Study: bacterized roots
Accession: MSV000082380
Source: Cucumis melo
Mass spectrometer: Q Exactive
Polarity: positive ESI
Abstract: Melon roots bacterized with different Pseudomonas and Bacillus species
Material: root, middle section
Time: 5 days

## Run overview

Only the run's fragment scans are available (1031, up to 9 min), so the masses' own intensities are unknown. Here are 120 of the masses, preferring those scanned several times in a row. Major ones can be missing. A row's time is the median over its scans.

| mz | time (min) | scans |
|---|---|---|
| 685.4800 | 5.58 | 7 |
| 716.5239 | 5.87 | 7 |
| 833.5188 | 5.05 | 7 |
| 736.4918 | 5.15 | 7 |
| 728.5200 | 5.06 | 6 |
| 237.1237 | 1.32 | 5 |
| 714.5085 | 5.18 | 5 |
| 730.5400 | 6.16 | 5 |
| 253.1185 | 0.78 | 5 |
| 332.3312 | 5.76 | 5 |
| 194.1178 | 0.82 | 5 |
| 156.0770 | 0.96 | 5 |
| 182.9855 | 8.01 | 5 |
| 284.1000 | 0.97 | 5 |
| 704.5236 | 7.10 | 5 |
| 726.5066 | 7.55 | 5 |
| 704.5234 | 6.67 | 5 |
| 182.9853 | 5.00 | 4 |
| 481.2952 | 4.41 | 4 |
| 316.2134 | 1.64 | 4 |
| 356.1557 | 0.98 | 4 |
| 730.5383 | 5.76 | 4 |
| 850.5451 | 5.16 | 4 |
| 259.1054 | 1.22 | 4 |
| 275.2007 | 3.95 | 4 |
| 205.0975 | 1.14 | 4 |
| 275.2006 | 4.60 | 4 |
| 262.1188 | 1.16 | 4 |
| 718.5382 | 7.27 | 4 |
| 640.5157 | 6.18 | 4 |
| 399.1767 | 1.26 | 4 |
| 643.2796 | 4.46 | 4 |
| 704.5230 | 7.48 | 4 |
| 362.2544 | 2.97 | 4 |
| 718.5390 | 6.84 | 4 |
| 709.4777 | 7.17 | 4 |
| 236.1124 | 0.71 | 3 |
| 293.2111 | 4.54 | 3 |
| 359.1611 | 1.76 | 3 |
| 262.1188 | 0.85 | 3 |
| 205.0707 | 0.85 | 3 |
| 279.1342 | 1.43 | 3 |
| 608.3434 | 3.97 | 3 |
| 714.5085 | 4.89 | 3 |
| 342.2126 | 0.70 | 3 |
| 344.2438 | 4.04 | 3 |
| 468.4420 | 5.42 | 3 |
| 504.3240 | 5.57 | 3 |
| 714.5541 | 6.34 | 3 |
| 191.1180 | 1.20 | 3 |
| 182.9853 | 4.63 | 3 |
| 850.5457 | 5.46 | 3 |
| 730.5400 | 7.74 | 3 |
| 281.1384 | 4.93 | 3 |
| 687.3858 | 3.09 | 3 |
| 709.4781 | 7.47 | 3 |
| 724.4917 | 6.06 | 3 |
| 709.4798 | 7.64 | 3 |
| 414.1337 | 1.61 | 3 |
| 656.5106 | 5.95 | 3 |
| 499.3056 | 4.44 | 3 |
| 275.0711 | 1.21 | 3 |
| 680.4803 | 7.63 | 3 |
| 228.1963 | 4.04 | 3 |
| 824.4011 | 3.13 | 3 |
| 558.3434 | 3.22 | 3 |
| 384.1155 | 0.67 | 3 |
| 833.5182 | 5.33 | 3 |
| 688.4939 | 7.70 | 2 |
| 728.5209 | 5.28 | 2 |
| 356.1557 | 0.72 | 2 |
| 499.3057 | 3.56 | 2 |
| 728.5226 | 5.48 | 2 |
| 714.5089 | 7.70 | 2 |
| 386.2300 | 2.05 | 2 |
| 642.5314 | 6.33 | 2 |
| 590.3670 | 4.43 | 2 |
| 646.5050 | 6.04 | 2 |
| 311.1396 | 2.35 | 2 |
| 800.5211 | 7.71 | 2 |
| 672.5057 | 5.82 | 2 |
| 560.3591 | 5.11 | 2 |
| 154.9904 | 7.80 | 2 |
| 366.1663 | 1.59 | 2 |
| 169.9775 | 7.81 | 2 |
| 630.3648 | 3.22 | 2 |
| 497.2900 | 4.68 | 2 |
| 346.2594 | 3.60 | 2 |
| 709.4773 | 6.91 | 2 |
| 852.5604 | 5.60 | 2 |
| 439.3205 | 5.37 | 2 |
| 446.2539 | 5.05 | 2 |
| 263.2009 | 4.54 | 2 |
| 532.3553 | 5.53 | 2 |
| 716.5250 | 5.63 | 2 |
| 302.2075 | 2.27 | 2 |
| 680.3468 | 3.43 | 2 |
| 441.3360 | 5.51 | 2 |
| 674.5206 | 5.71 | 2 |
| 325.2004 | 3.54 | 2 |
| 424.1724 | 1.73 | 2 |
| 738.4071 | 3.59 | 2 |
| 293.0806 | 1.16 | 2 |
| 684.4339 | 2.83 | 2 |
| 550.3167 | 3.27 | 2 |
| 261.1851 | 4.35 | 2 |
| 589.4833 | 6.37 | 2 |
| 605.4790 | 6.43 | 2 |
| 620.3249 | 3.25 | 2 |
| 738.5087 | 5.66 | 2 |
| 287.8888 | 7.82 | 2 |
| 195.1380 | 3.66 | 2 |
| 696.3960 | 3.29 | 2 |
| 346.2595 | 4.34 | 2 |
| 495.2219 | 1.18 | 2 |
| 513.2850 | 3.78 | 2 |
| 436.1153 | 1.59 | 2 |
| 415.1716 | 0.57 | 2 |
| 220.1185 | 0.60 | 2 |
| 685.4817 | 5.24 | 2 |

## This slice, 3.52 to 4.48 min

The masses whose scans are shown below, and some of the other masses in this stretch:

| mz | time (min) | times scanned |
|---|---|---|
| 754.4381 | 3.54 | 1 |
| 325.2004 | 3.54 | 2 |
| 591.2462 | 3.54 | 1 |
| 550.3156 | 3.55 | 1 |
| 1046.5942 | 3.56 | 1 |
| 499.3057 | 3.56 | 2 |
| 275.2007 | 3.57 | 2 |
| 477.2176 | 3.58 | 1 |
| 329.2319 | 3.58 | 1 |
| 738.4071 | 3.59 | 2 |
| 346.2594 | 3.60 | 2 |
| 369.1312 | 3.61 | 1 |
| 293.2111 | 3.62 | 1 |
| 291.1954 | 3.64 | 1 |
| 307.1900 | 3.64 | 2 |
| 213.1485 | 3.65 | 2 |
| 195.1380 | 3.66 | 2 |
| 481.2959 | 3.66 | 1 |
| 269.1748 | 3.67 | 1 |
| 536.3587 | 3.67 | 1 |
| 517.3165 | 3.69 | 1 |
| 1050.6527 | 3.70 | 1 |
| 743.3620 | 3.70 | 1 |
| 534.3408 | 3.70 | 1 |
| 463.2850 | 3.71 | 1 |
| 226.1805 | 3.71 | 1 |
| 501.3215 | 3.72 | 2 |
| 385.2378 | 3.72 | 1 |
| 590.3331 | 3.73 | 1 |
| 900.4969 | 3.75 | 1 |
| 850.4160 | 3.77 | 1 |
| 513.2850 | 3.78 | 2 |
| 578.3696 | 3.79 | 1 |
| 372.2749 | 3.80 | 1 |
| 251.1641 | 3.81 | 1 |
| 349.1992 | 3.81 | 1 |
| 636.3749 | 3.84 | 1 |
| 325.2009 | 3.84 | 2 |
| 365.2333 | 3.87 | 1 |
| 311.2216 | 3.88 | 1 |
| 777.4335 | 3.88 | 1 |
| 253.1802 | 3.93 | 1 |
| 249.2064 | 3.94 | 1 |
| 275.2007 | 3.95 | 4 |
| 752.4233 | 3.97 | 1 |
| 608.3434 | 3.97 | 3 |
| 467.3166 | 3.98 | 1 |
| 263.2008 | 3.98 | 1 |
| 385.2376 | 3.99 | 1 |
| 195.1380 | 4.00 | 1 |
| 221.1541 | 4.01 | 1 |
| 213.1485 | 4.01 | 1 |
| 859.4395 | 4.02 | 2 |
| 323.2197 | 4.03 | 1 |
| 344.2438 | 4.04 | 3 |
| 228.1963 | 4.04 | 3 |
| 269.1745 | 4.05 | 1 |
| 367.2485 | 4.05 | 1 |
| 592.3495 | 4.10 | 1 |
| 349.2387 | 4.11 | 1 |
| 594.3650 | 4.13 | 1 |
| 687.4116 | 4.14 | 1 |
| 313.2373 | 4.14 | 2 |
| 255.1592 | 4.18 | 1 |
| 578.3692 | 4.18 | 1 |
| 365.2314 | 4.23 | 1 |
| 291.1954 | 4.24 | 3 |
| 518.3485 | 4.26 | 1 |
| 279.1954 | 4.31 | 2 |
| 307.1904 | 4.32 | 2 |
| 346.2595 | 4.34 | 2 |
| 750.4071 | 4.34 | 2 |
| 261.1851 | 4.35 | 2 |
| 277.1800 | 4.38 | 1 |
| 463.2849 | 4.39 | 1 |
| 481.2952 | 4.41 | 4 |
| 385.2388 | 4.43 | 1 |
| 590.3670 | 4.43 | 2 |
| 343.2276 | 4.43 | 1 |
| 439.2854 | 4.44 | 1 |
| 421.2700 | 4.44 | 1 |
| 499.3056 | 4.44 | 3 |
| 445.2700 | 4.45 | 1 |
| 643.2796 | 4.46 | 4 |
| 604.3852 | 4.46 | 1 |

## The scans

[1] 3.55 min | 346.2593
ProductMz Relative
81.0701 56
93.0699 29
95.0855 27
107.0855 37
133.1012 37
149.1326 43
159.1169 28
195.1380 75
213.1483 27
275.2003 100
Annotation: Ion C18H36NO5+, likely [M+NH4]+ of C18H32O5; structure open. Confidence 0.98.
Peak assignments: 81.0701 C6H9+; 93.0699 C7H9+; 95.0855 C7H11+; 107.0855 C8H11+; 133.1012 C10H13+; 149.1326 C11H17+; 159.1169 C12H15+; 213.1483 C12H21O3+; 275.2003 C18H27O2+

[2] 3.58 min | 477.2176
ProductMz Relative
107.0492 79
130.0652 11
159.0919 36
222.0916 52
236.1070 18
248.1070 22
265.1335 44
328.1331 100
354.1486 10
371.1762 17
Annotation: Ion C31H29N2O3+, likely [M+H]+ of C31H28N2O3; structure open. Confidence 0.91.
Peak assignments: 107.0492 C7H7O+; 130.0652 C9H8N+; 159.0919 C10H11N2+; 222.0916 C15H12NO+; 236.1070 C16H14NO+; 248.1070 C17H14NO+; 265.1335 C17H17N2O+; 328.1331 C22H18NO2+; 354.1486 C24H20NO2+; 371.1762 C24H23N2O2+

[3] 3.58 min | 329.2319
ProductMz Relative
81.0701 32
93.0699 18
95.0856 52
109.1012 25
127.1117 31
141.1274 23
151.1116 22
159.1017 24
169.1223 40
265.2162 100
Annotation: Elutes with scan 1, and together they fit one molecule, C18H32O5, as [M+NH4]+ there and [M+H]+ here. The ion is then C18H33O5+.
Peak assignments: 81.0701 C6H9+; 93.0699 C7H9+; 95.0856 C7H11+; 109.1012 C8H13+; 151.1116 C10H15O+; 169.1223 C10H17O2+; 265.2162 C17H29O2+

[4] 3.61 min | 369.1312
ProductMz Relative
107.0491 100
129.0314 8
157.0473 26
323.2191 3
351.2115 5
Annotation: Fragments with one fitting formula: 107.0491 C7H7O+. Formula candidates: C19H22NaO6+, score 0.32.

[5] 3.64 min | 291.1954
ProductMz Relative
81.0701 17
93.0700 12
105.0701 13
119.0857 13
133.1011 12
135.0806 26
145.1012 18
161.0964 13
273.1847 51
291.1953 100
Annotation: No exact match. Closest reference: 8-[3-oxo-2-[(E)-pent-2-enyl]cyclopenten-1-yl]octanoic acid, CCC=CCC1=C(CCCCCCCC(=O)O)CCC1=O ([M+H]+ 293.2111), shifted by -2.0157 (-H2). Likely C18H26O3, observed as [M+H]+. Reads as two fewer hydrogens (one more ring or double bond). Treat the relationship as a lead only.
Peak assignments: 81.0701 C6H9+; 93.0700 C7H9+; 105.0701 C8H9+; 119.0857 C9H11+; 133.1011 C10H13+; 135.0806 C9H11O+; 145.1012 C11H13+; 161.0964 C11H13O+; 273.1847 C18H25O2+; 291.1953 C18H27O3+ (precursor)

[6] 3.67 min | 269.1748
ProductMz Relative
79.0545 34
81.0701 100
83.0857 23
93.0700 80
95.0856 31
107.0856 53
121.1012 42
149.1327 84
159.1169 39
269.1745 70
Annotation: The ion is C15H25O4+. Confidence 1.00.
Peak assignments: 79.0545 C6H7+; 81.0701 C6H9+; 83.0857 C6H11+; 93.0700 C7H9+; 95.0856 C7H11+; 107.0856 C8H11+; 149.1327 C11H17+; 159.1169 C12H15+; 269.1745 C15H25O4+ (precursor)

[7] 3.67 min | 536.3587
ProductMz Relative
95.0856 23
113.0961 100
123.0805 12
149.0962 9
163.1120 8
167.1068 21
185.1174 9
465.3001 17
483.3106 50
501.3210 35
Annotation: [M+NH4]+ of C30H46O7; best candidate, uncertain: Cucurbitacin R, CC(C)(O)CCC(=O)C(C)(O)C1C(O)CC2(C)C3CC=C4C(CC(O)C(=O)C4(C)C)C3(C)C(=O)CC12C. Confidence 0.55.
Possible structures for C30H46O7 [M+NH4]+ (probability): Cucurbitacin R, CC(C)(O)CCC(=O)C(C)(O)C1C(O)CC2(C)C3CC=C4C(CC(O)C(=O)C4(C)C)C3(C)C(=O)CC12C (0.55); not listed (0.45)
Peak assignments: 95.0856 C7H11+; 113.0961 C7H13O+; 123.0805 C8H11O+; 149.0962 C10H13O+; 163.1120 C11H15O+; 167.1068 C10H15O2+; 185.1174 C10H17O3+; 465.3001 C30H41O4+; 483.3106 C30H43O5+; 501.3210 C30H45O6+

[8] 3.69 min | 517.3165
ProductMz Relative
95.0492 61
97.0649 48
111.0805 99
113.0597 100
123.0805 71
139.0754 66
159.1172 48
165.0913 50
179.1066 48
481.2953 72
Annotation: Ion C30H45O7+, likely [M+H]+ of C30H44O7; structure open. Confidence 0.76. Class: Steroids and steroid derivatives.
Possible structures for C30H44O7 [M+H]+ (probability): Cucurbitacin D, CC(C)(O)C=CC(=O)C(C)(O)C1C(O)CC2(C)C3CC=C4C(CC(O)C(=O)C4(C)C)C3(C)C(=O)CC12C (0.14); not listed (0.86)
Peak assignments: 95.0492 C6H7O+; 97.0649 C6H9O+; 111.0805 C7H11O+; 113.0597 C6H9O2+; 123.0805 C8H11O+; 139.0754 C8H11O2+; 159.1172 C12H15+; 165.0913 C10H13O2+; 179.1066 C11H15O2+; 481.2953 C30H41O5+

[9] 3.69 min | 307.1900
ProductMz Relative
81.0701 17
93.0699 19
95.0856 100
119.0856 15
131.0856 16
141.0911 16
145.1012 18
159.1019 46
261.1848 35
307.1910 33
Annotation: The ion is C18H27O4+. Confidence 0.99.
Peak assignments: 81.0701 C6H9+; 93.0699 C7H9+; 95.0856 C7H11+; 119.0856 C9H11+; 131.0856 C10H11+; 141.0911 C8H13O2+; 145.1012 C11H13+; 159.1019 C8H15O3+; 261.1848 C17H25O2+; 307.1910 C18H27O4+ (precursor)

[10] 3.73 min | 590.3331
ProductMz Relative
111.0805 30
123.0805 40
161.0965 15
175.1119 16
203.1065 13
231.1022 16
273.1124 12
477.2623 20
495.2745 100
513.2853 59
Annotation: Ion C32H48NO9+, likely [M+NH4]+ of C32H44O9; structure open. Confidence 0.97.
Possible structures for C32H44O9 [M+NH4]+ (probability): CC(=O)OC(C)(C)C=CC(=O)C(C)(O)C1C(O)CC2(C)C3C(O)C=C4C(C=C(O)C(=O)C4(C)C)C3(C)C(=O)CC12C (0.16); not listed (0.84)
Peak assignments: 111.0805 C7H11O+; 123.0805 C8H11O+; 161.0965 C11H13O+; 175.1119 C12H15O+; 203.1065 C13H15O2+; 231.1022 C14H15O3+; 273.1124 C16H17O4+; 477.2623 C30H37O5+; 495.2745 C30H39O6+; 513.2853 C30H41O7+

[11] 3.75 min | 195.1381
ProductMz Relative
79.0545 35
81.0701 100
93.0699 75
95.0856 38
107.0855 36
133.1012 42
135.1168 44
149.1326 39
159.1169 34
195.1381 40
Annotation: The ion is C12H19O2+. Confidence 1.00.
Peak assignments: 79.0545 C6H7+; 81.0701 C6H9+; 93.0699 C7H9+; 95.0856 C7H11+; 107.0855 C8H11+; 133.1012 C10H13+; 135.1168 C10H15+; 149.1326 C11H17+; 159.1169 C12H15+; 195.1381 C12H19O2+ (precursor)

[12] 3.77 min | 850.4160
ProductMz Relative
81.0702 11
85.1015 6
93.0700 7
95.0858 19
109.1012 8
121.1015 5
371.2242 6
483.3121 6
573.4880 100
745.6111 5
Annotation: Fragments with one fitting formula: 109.1012 C8H13+, 95.0858 C7H11+, 93.0700 C7H9+, 85.1015 C6H13+, 81.0702 C6H9+.

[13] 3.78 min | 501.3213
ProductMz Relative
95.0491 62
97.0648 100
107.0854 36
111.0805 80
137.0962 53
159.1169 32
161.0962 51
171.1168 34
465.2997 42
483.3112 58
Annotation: Elutes with scan 7, and together they fit one molecule, C30H46O7, as [M+NH4]+ there and [M+H-H2O]+ here. So this ion is probably C30H45O6+.
Peak assignments: 95.0491 C6H7O+; 97.0648 C6H9O+; 107.0854 C8H11+; 111.0805 C7H11O+; 137.0962 C9H13O+; 159.1169 C12H15+; 161.0962 C11H13O+; 171.1168 C13H15+; 465.2997 C30H41O4+; 483.3112 C30H43O5+

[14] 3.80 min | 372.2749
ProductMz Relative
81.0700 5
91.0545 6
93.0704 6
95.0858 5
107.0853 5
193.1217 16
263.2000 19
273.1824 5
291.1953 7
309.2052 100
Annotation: Ion C20H38NO5+, likely [M+NH4]+ of C20H34O5; structure open. Confidence 0.89. Class: Fatty Acyls.
Peak assignments: 81.0700 C6H9+; 91.0545 C7H7+; 93.0704 C7H9+; 95.0858 C7H11+; 107.0853 C8H11+; 193.1217 C12H17O2+; 263.2000 C17H27O2+; 291.1953 C18H27O3+; 309.2052 C18H29O4+

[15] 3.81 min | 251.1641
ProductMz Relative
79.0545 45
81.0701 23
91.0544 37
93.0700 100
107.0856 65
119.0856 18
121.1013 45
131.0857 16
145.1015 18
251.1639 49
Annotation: The ion is C15H23O3+. Confidence 1.00.
Peak assignments: 79.0545 C6H7+; 81.0701 C6H9+; 91.0544 C7H7+; 93.0700 C7H9+; 107.0856 C8H11+; 119.0856 C9H11+; 131.0857 C10H11+; 145.1015 C11H13+; 251.1639 C15H23O3+ (precursor)

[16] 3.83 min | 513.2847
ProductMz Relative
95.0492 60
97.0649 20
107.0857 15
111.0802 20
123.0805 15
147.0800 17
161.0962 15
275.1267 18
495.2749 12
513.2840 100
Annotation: The ion is C30H41O7+. Confidence 1.00.
Peak assignments: 95.0492 C6H7O+; 97.0649 C6H9O+; 107.0857 C8H11+; 111.0802 C7H11O+; 123.0805 C8H11O+; 147.0800 C10H11O+; 161.0962 C11H13O+; 275.1267 C16H19O4+; 495.2749 C30H39O6+; 513.2840 C30H41O7+ (precursor)

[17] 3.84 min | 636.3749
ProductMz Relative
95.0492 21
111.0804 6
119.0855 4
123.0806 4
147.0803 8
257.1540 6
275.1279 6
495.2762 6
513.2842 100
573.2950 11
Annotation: Fragments with one fitting formula: 111.0804 C7H11O+, 95.0492 C6H7O+.

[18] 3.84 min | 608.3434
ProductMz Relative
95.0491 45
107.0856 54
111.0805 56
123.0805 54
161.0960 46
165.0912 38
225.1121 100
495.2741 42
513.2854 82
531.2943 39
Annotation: Ion C32H50NO10+, likely [M+NH4]+ of C32H46O10; structure open. Confidence 0.99.
Peak assignments: 95.0491 C6H7O+; 107.0856 C8H11+; 111.0805 C7H11O+; 123.0805 C8H11O+; 161.0960 C11H13O+; 165.0912 C10H13O2+; 225.1121 C12H17O4+; 495.2741 C30H39O6+; 513.2854 C30H41O7+; 531.2943 C30H43O8+

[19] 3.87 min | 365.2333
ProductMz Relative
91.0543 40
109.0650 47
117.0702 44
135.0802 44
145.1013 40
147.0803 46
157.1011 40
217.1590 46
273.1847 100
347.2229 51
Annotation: The ion is C21H33O5+. Confidence 1.00.
Peak assignments: 91.0543 C7H7+; 109.0650 C7H9O+; 117.0702 C9H9+; 135.0802 C9H11O+; 145.1013 C11H13+; 147.0803 C10H11O+; 157.1011 C12H13+; 217.1590 C15H21O+; 273.1847 C18H25O2+; 347.2229 C21H31O4+

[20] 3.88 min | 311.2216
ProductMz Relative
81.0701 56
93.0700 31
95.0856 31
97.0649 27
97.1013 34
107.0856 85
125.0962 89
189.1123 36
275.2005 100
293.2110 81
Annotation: The ion is C18H31O4+. Confidence 1.00.
Peak assignments: 81.0701 C6H9+; 93.0700 C7H9+; 95.0856 C7H11+; 97.0649 C6H9O+; 97.1013 C7H13+; 107.0856 C8H11+; 125.0962 C8H13O+; 189.1123 C9H17O4+; 275.2005 C18H27O2+; 293.2110 C18H29O3+

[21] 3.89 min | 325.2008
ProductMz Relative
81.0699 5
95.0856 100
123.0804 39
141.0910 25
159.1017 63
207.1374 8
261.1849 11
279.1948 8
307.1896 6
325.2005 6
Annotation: The ion is C18H29O5+. Confidence 1.00.
Peak assignments: 81.0699 C6H9+; 95.0856 C7H11+; 123.0804 C8H11O+; 141.0910 C8H13O2+; 159.1017 C8H15O3+; 207.1374 C13H19O2+; 261.1849 C17H25O2+; 279.1948 C17H27O3+; 307.1896 C18H27O4+; 325.2005 C18H29O5+ (precursor)

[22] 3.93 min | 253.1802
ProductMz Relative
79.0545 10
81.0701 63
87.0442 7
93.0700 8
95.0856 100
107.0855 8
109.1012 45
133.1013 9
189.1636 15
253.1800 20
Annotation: Ion C15H25O3+, likely [M+H]+ of C15H24O3; structure open. Confidence 0.78.
Peak assignments: 79.0545 C6H7+; 81.0701 C6H9+; 87.0442 C4H7O2+; 93.0700 C7H9+; 95.0856 C7H11+; 107.0855 C8H11+; 109.1012 C8H13+; 133.1013 C10H13+; 189.1636 C14H21+; 253.1800 C15H25O3+ (precursor)

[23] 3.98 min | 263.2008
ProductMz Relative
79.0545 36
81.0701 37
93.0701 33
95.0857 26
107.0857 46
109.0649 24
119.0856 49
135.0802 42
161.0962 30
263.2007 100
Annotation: The ion is C17H27O2+. Confidence 1.00.
Peak assignments: 79.0545 C6H7+; 81.0701 C6H9+; 93.0701 C7H9+; 95.0857 C7H11+; 107.0857 C8H11+; 109.0649 C7H9O+; 119.0856 C9H11+; 135.0802 C9H11O+; 161.0962 C11H13O+; 263.2007 C17H27O2+ (precursor)

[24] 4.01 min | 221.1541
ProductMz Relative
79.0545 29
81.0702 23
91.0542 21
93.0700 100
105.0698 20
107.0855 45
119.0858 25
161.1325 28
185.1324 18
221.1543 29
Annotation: The ion is C14H21O2+. Confidence 1.00.
Peak assignments: 79.0545 C6H7+; 81.0702 C6H9+; 91.0542 C7H7+; 93.0700 C7H9+; 105.0698 C8H9+; 107.0855 C8H11+; 119.0858 C9H11+; 161.1325 C12H17+; 185.1324 C14H17+; 221.1543 C14H21O2+ (precursor)

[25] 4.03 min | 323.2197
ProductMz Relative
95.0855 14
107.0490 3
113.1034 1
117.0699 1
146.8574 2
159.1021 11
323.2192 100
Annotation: Fragments with one fitting formula: 159.1021 C8H15O3+, 117.0699 C9H9+, 95.0855 C7H11+. Formula candidates: C17H32NaO4+, score 0.10.

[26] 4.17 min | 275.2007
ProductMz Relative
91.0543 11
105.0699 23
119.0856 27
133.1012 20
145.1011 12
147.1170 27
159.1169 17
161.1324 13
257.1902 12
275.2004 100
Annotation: The ion is C18H27O2+. Confidence 1.00.
Peak assignments: 91.0543 C7H7+; 105.0699 C8H9+; 119.0856 C9H11+; 133.1012 C10H13+; 145.1011 C11H13+; 147.1170 C11H15+; 159.1169 C12H15+; 161.1324 C12H17+; 257.1902 C18H25O+; 275.2004 C18H27O2+ (precursor)

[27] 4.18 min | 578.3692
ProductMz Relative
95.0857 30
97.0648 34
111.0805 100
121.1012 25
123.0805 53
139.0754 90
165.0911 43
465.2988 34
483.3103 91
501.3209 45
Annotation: C32H48O8, [M+NH4]+: Cucurbitacin q1 or an isomer (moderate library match). OC(C)(C(=O)C=CC(C)(C)OC(C)=O)C1C(O)CC2(C)C3CC=C4C(CC(O)C(O)C4(C)C)C3(C)C(=O)CC12C.
Peak assignments: 95.0857 C7H11+; 97.0648 C6H9O+; 111.0805 C7H11O+; 123.0805 C8H11O+; 139.0754 C8H11O2+; 465.2988 C30H41O4+; 483.3103 C30H43O5+; 501.3209 C30H45O6+

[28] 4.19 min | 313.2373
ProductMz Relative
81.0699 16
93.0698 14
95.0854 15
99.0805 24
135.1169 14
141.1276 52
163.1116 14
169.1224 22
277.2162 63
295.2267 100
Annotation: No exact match. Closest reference: FA 18:2;O ([M+H]+ 297.2424), shifted by +15.9949 (+O). Formula C18H32O4, [M+H]+. Treat the relationship as a lead only.
Peak assignments: 81.0699 C6H9+; 93.0698 C7H9+; 95.0854 C7H11+; 99.0805 C6H11O+; 135.1169 C10H15+; 163.1116 C11H15O+; 169.1224 C10H17O2+; 277.2162 C18H29O2+; 295.2267 C18H31O3+

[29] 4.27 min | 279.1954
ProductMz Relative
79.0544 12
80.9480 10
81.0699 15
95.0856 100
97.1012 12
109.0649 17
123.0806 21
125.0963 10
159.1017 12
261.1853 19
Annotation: The ion is C17H27O3+. Confidence 1.00.
Peak assignments: 79.0544 C6H7+; 81.0699 C6H9+; 95.0856 C7H11+; 97.1012 C7H13+; 109.0649 C7H9O+; 123.0806 C8H11O+; 125.0963 C8H13O+; 159.1017 C8H15O3+; 261.1853 C17H25O2+

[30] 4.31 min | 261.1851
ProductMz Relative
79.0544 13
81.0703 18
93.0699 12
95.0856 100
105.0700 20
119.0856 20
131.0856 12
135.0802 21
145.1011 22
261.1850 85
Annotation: The ion is C17H25O2+. Confidence 1.00.
Peak assignments: 79.0544 C6H7+; 81.0703 C6H9+; 93.0699 C7H9+; 95.0856 C7H11+; 105.0700 C8H9+; 119.0856 C9H11+; 131.0856 C10H11+; 135.0802 C9H11O+; 145.1011 C11H13+; 261.1850 C17H25O2+ (precursor)

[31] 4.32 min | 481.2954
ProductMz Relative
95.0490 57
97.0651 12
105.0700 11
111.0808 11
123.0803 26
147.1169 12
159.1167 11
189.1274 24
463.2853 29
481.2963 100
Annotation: The ion is C30H41O5+. Confidence 1.00.
Peak assignments: 95.0490 C6H7O+; 97.0651 C6H9O+; 105.0700 C8H9+; 111.0808 C7H11O+; 123.0803 C8H11O+; 147.1169 C11H15+; 159.1167 C12H15+; 189.1274 C13H17O+; 463.2853 C30H39O4+; 481.2963 C30H41O5+ (precursor)

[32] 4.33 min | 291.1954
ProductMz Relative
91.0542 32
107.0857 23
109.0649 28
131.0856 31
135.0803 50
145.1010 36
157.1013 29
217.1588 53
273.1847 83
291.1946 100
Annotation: The ion is C18H27O3+. Confidence 1.00.
Peak assignments: 91.0542 C7H7+; 107.0857 C8H11+; 109.0649 C7H9O+; 131.0856 C10H11+; 135.0803 C9H11O+; 145.1010 C11H13+; 157.1013 C12H13+; 217.1588 C15H21O+; 273.1847 C18H25O2+; 291.1946 C18H27O3+ (precursor)

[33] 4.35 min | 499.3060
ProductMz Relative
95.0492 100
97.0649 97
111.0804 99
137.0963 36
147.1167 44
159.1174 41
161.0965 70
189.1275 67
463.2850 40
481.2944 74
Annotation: The ion is C30H43O6+. Confidence 1.00.
Peak assignments: 95.0492 C6H7O+; 97.0649 C6H9O+; 111.0804 C7H11O+; 137.0963 C9H13O+; 147.1167 C11H15+; 159.1174 C12H15+; 161.0965 C11H13O+; 189.1275 C13H17O+; 463.2850 C30H39O4+; 481.2944 C30H41O5+

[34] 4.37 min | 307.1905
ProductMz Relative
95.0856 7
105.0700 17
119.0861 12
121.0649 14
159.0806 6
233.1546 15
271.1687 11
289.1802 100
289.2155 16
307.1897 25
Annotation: The ion is C18H27O4+. Confidence 0.99.
Peak assignments: 95.0856 C7H11+; 105.0700 C8H9+; 119.0861 C9H11+; 121.0649 C8H9O+; 159.0806 C11H11O+; 233.1546 C15H21O2+; 271.1687 C18H23O2+; 289.1802 C18H25O3+; 307.1897 C18H27O4+ (precursor)

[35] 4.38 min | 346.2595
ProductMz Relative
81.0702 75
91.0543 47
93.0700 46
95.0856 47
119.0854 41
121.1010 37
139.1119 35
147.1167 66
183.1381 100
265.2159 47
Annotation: Ion C18H36NO5+, likely [M+NH4]+ of C18H32O5; structure open. Confidence 0.96.
Peak assignments: 81.0702 C6H9+; 91.0543 C7H7+; 93.0700 C7H9+; 95.0856 C7H11+; 119.0854 C9H11+; 139.1119 C9H15O+; 147.1167 C11H15+; 183.1381 C11H19O2+; 265.2159 C17H29O2+

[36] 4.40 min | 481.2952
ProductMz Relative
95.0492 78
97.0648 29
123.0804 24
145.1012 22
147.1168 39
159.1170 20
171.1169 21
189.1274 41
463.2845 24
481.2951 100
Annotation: The ion is C30H41O5+. Confidence 1.00.
Peak assignments: 95.0492 C6H7O+; 97.0648 C6H9O+; 123.0804 C8H11O+; 145.1012 C11H13+; 147.1168 C11H15+; 159.1170 C12H15+; 171.1169 C13H15+; 189.1274 C13H17O+; 463.2845 C30H39O4+; 481.2951 C30H41O5+ (precursor)

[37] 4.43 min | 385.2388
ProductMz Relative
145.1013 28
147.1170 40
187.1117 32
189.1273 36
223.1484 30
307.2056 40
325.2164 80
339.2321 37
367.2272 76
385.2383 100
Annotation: Ion formula probably C24H33O4+. Confidence 0.79.
Peak assignments: 145.1013 C11H13+; 147.1170 C11H15+; 187.1117 C13H15O+; 189.1273 C13H17O+; 223.1484 C17H19+; 307.2056 C22H27O+; 325.2164 C22H29O2+; 339.2321 C23H31O2+; 367.2272 C24H31O3+; 385.2383 C24H33O4+ (precursor)

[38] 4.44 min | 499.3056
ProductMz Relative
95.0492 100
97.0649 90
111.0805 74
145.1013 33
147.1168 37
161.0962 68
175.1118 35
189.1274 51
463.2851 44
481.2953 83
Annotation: The ion is C30H43O6+. Confidence 1.00.
Peak assignments: 95.0492 C6H7O+; 97.0649 C6H9O+; 111.0805 C7H11O+; 145.1013 C11H13+; 147.1168 C11H15+; 161.0962 C11H13O+; 175.1118 C12H15O+; 189.1274 C13H17O+; 463.2851 C30H39O4+; 481.2953 C30H41O5+

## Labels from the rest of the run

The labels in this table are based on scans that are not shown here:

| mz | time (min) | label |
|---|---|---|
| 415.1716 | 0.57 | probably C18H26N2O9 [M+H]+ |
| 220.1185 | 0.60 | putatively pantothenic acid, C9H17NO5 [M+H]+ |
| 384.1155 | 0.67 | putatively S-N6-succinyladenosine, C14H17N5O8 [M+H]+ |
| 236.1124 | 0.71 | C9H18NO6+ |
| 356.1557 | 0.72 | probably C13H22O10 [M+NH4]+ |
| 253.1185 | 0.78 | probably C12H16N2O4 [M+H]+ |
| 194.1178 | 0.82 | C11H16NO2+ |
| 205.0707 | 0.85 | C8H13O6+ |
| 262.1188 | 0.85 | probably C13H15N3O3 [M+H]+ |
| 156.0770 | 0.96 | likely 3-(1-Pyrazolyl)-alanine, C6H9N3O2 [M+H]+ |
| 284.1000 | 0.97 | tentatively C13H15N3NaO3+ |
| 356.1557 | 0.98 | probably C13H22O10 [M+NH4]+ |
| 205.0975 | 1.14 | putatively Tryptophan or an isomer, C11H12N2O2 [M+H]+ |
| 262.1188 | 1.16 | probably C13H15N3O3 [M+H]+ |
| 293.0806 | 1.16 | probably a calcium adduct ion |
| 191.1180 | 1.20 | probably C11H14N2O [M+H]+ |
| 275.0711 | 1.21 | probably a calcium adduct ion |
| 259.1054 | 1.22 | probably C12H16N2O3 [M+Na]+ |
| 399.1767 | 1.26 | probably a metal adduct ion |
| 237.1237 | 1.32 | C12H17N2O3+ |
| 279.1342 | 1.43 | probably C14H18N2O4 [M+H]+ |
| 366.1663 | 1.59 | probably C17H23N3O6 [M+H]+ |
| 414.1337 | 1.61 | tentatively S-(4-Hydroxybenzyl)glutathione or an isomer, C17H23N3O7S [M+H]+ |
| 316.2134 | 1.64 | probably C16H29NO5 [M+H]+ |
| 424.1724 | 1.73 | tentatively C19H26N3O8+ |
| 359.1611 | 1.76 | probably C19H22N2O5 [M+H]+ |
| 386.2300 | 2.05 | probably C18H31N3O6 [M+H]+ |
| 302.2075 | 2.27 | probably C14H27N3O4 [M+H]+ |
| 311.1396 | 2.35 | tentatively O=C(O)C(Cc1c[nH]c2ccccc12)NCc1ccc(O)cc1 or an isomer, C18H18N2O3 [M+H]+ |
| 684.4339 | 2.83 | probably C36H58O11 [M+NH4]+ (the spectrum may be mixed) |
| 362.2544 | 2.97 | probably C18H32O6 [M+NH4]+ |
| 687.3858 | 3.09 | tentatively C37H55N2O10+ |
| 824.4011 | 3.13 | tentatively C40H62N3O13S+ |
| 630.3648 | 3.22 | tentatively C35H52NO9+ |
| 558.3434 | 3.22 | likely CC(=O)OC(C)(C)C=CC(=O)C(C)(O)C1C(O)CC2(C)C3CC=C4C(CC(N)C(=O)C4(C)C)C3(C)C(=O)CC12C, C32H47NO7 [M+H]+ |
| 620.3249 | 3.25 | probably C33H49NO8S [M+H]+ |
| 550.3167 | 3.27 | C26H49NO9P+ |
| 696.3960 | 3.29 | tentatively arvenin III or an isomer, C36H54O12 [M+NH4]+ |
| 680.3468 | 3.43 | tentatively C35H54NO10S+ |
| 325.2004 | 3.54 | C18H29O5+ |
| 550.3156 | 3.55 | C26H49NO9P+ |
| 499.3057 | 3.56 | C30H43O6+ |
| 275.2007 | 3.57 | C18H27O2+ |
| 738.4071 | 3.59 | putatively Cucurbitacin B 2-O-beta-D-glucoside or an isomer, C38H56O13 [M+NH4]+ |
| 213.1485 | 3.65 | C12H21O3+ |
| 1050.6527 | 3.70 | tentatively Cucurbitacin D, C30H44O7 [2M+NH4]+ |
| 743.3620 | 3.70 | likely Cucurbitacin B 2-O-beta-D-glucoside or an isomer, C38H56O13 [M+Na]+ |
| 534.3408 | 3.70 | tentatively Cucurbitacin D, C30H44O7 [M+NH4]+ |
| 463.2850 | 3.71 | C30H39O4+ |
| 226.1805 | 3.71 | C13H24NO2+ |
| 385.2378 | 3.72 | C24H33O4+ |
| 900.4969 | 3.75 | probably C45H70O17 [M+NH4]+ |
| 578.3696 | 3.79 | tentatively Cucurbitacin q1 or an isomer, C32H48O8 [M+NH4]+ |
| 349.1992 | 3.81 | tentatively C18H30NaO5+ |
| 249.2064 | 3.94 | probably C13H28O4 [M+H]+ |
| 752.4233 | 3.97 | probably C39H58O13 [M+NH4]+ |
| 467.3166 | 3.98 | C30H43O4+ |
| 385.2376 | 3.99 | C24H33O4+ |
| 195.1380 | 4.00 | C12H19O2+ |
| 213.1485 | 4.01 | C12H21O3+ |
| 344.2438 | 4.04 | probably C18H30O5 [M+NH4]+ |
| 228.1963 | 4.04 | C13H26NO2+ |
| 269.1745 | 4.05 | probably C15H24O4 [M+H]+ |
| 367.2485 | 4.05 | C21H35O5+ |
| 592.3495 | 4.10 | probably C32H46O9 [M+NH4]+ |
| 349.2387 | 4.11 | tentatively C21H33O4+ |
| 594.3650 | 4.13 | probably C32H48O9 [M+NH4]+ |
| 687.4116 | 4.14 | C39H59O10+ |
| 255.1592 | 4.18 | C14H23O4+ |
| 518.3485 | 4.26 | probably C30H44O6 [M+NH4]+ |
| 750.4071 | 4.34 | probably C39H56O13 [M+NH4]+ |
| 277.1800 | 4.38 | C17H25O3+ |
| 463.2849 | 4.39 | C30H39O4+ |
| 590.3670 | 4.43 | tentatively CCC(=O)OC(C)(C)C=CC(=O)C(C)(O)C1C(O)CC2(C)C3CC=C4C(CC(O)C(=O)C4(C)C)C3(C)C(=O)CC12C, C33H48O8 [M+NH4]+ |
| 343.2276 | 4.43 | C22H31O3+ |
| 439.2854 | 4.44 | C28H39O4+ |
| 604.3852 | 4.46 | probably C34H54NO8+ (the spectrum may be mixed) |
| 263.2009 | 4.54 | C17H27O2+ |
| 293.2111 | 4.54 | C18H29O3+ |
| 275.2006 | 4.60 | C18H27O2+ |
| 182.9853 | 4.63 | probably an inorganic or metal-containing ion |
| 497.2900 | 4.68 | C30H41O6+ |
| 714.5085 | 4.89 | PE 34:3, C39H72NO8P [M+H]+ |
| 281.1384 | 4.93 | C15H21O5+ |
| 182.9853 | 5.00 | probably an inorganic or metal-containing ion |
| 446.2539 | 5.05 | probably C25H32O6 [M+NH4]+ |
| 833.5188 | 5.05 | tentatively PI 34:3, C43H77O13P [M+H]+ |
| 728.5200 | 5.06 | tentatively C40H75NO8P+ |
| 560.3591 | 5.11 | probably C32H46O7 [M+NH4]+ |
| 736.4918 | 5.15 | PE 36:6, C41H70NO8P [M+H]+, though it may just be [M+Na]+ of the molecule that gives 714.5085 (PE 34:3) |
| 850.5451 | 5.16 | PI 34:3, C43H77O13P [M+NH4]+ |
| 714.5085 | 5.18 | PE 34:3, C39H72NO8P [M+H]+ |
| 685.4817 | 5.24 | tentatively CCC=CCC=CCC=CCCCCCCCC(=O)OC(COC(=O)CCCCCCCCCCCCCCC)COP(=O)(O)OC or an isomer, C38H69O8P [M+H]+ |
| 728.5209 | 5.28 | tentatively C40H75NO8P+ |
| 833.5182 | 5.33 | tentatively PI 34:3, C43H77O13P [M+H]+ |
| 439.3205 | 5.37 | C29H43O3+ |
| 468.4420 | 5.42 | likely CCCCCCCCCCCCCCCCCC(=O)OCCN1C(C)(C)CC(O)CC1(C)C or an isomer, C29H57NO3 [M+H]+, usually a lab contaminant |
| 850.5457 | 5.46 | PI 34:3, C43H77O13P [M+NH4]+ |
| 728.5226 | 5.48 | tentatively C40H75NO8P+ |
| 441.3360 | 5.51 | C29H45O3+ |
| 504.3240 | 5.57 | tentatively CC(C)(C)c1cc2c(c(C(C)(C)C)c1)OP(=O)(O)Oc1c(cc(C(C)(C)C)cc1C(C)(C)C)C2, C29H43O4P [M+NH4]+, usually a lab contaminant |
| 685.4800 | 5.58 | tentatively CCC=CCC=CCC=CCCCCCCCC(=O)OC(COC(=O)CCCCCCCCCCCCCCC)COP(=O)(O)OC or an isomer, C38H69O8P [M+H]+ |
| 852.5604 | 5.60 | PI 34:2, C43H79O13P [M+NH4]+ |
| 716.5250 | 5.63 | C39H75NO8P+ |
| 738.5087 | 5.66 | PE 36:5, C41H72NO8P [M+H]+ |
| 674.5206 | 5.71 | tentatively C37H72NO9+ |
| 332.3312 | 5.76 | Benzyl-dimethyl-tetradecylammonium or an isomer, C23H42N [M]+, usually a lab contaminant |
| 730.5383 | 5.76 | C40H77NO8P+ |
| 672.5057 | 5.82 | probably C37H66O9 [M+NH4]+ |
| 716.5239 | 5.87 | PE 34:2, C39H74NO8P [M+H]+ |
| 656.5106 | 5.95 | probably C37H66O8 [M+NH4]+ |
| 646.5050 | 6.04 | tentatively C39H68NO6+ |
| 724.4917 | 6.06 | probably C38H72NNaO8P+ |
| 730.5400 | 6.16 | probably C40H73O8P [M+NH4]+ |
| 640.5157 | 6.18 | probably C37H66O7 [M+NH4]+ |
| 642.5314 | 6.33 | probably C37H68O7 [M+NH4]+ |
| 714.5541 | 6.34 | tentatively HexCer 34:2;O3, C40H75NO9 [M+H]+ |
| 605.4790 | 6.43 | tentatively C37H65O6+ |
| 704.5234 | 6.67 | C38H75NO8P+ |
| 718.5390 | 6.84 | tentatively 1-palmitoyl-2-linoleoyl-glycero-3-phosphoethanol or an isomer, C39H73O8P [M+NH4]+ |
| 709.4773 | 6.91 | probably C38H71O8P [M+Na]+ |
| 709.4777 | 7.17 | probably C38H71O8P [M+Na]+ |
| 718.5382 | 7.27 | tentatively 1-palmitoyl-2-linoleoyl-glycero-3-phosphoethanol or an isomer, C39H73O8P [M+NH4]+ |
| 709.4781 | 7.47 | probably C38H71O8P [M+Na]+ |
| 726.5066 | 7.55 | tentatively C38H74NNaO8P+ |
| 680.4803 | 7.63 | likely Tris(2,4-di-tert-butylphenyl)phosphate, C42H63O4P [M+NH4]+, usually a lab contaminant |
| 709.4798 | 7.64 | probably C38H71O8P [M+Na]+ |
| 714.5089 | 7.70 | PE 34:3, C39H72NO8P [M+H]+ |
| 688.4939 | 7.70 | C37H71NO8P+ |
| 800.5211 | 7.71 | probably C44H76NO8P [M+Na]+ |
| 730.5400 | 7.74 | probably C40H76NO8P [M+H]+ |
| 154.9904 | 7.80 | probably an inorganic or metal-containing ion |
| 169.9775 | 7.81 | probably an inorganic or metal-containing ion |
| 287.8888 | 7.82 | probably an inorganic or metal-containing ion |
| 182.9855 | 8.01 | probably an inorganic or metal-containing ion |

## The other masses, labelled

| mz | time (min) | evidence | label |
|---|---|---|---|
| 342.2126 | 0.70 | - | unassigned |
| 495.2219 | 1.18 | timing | probably [2M+Na]+ of the molecule that gives 259.1054 (C12H16N2O3) |
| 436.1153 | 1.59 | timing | probably [M+Na]+ of the molecule that gives 414.1337 (tentatively S-(4-Hydroxybenzyl)glutathione or an isomer) |
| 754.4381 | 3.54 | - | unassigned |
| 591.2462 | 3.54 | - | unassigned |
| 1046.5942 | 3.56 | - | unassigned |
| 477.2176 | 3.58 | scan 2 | probably C31H28N2O3 [M+H]+ |
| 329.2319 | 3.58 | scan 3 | probably C18H32O5 [M+H]+ |
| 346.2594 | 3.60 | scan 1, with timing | probably [M+NH4]+ of the molecule that gives 329.2319 (C18H32O5) |
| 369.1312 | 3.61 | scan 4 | unassigned |
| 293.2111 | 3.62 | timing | probably [M+H-2H2O]+ of the molecule that gives 329.2319 (C18H32O5) |
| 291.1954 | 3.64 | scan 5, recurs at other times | probably C18H26O3 [M+H]+ (perhaps background, or a peak's tail) |
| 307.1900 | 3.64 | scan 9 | C18H27O4+ |
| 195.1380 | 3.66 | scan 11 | C12H19O2+ |
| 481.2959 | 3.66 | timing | probably [M+H-2H2O]+ of the molecule that gives 1050.6527 (tentatively Cucurbitacin D) |
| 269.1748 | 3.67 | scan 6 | C15H25O4+ |
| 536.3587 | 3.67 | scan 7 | tentatively Cucurbitacin R, C30H46O7 [M+NH4]+ |
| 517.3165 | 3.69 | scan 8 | probably C30H44O7 [M+H]+ |
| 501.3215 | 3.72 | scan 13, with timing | probably [M+H-H2O]+ of the molecule that gives 536.3587 (tentatively Cucurbitacin R) |
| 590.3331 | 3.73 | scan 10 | probably C32H44O9 [M+NH4]+ |
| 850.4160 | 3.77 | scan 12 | unassigned |
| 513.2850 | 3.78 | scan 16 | C30H41O7+ |
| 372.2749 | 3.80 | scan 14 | probably C20H34O5 [M+NH4]+ |
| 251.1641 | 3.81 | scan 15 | C15H23O3+ |
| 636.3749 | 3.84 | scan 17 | unassigned |
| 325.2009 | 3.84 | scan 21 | C18H29O5+ |
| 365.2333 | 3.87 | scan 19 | C21H33O5+ |
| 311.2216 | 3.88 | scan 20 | C18H31O4+ |
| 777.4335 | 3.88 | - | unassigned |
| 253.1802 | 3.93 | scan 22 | probably C15H24O3 [M+H]+ |
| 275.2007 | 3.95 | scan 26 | C18H27O2+ |
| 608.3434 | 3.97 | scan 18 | probably C32H46O10 [M+NH4]+ |
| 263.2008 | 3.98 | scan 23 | C17H27O2+ |
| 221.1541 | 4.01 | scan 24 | C14H21O2+ |
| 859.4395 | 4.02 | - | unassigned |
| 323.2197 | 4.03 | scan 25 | unassigned |
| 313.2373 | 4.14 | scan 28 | probably C18H32O4 [M+H]+ |
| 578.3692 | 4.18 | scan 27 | tentatively Cucurbitacin q1 or an isomer, C32H48O8 [M+NH4]+ |
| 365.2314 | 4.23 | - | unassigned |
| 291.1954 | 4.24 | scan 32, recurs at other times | C18H27O3+ (perhaps background, or a peak's tail) |
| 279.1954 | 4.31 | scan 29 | C17H27O3+ |
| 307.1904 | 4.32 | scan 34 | C18H27O4+ |
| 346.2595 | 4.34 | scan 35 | probably C18H32O5 [M+NH4]+ |
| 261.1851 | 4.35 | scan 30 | C17H25O2+ |
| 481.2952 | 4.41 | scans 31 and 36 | C30H41O5+ |
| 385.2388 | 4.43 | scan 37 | tentatively C24H33O4+ |
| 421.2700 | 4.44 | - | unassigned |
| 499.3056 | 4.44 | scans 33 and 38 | C30H43O6+ |
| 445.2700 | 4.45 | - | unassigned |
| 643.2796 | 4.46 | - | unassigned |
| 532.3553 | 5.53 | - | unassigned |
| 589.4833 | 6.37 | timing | probably [M+H-2H2O]+ of the molecule that gives 642.5314 (C37H68O7) |
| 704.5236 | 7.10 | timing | probably [M+NH4]+ of the molecule that gives 709.4777 (C38H71O8P) |
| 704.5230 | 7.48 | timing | probably [M+NH4]+ of the molecule that gives 709.4781 (C38H71O8P) |

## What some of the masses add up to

- At 1.22 min, 2 masses probably come from one molecule, C12H16N2O3: 259.1054 [M+Na]+ and 495.2219 [2M+Na]+.
- At 1.61 min, 2 masses probably come from one molecule, tentatively S-(4-Hydroxybenzyl)glutathione or an isomer (C17H23N3O7S): 414.1337 [M+H]+ and 436.1153 [M+Na]+.
- At 3.58 min, 3 masses probably come from one molecule, C18H32O5: 329.2319 [M+H]+, 346.2594 [M+NH4]+ and 293.2111 [M+H-2H2O]+.
- At 3.67 min, 2 masses probably come from one molecule, tentatively Cucurbitacin R (C30H46O7): 536.3587 [M+NH4]+ and 501.3215 [M+H-H2O]+.
- At 3.70 min, 2 masses probably come from one molecule, tentatively Cucurbitacin D (C30H44O7): 1050.6527 [2M+NH4]+ and 481.2959 [M+H-2H2O]+.
- At 6.33 min, 2 masses probably come from one molecule, C37H68O7: 642.5314 [M+NH4]+ and 589.4833 [M+H-2H2O]+.
- At 7.17 min, 2 masses probably come from one molecule, C38H71O8P: 709.4777 [M+Na]+ and 704.5236 [M+NH4]+.
- At 7.47 min, 2 masses probably come from one molecule, C38H71O8P: 709.4781 [M+Na]+ and 704.5230 [M+NH4]+.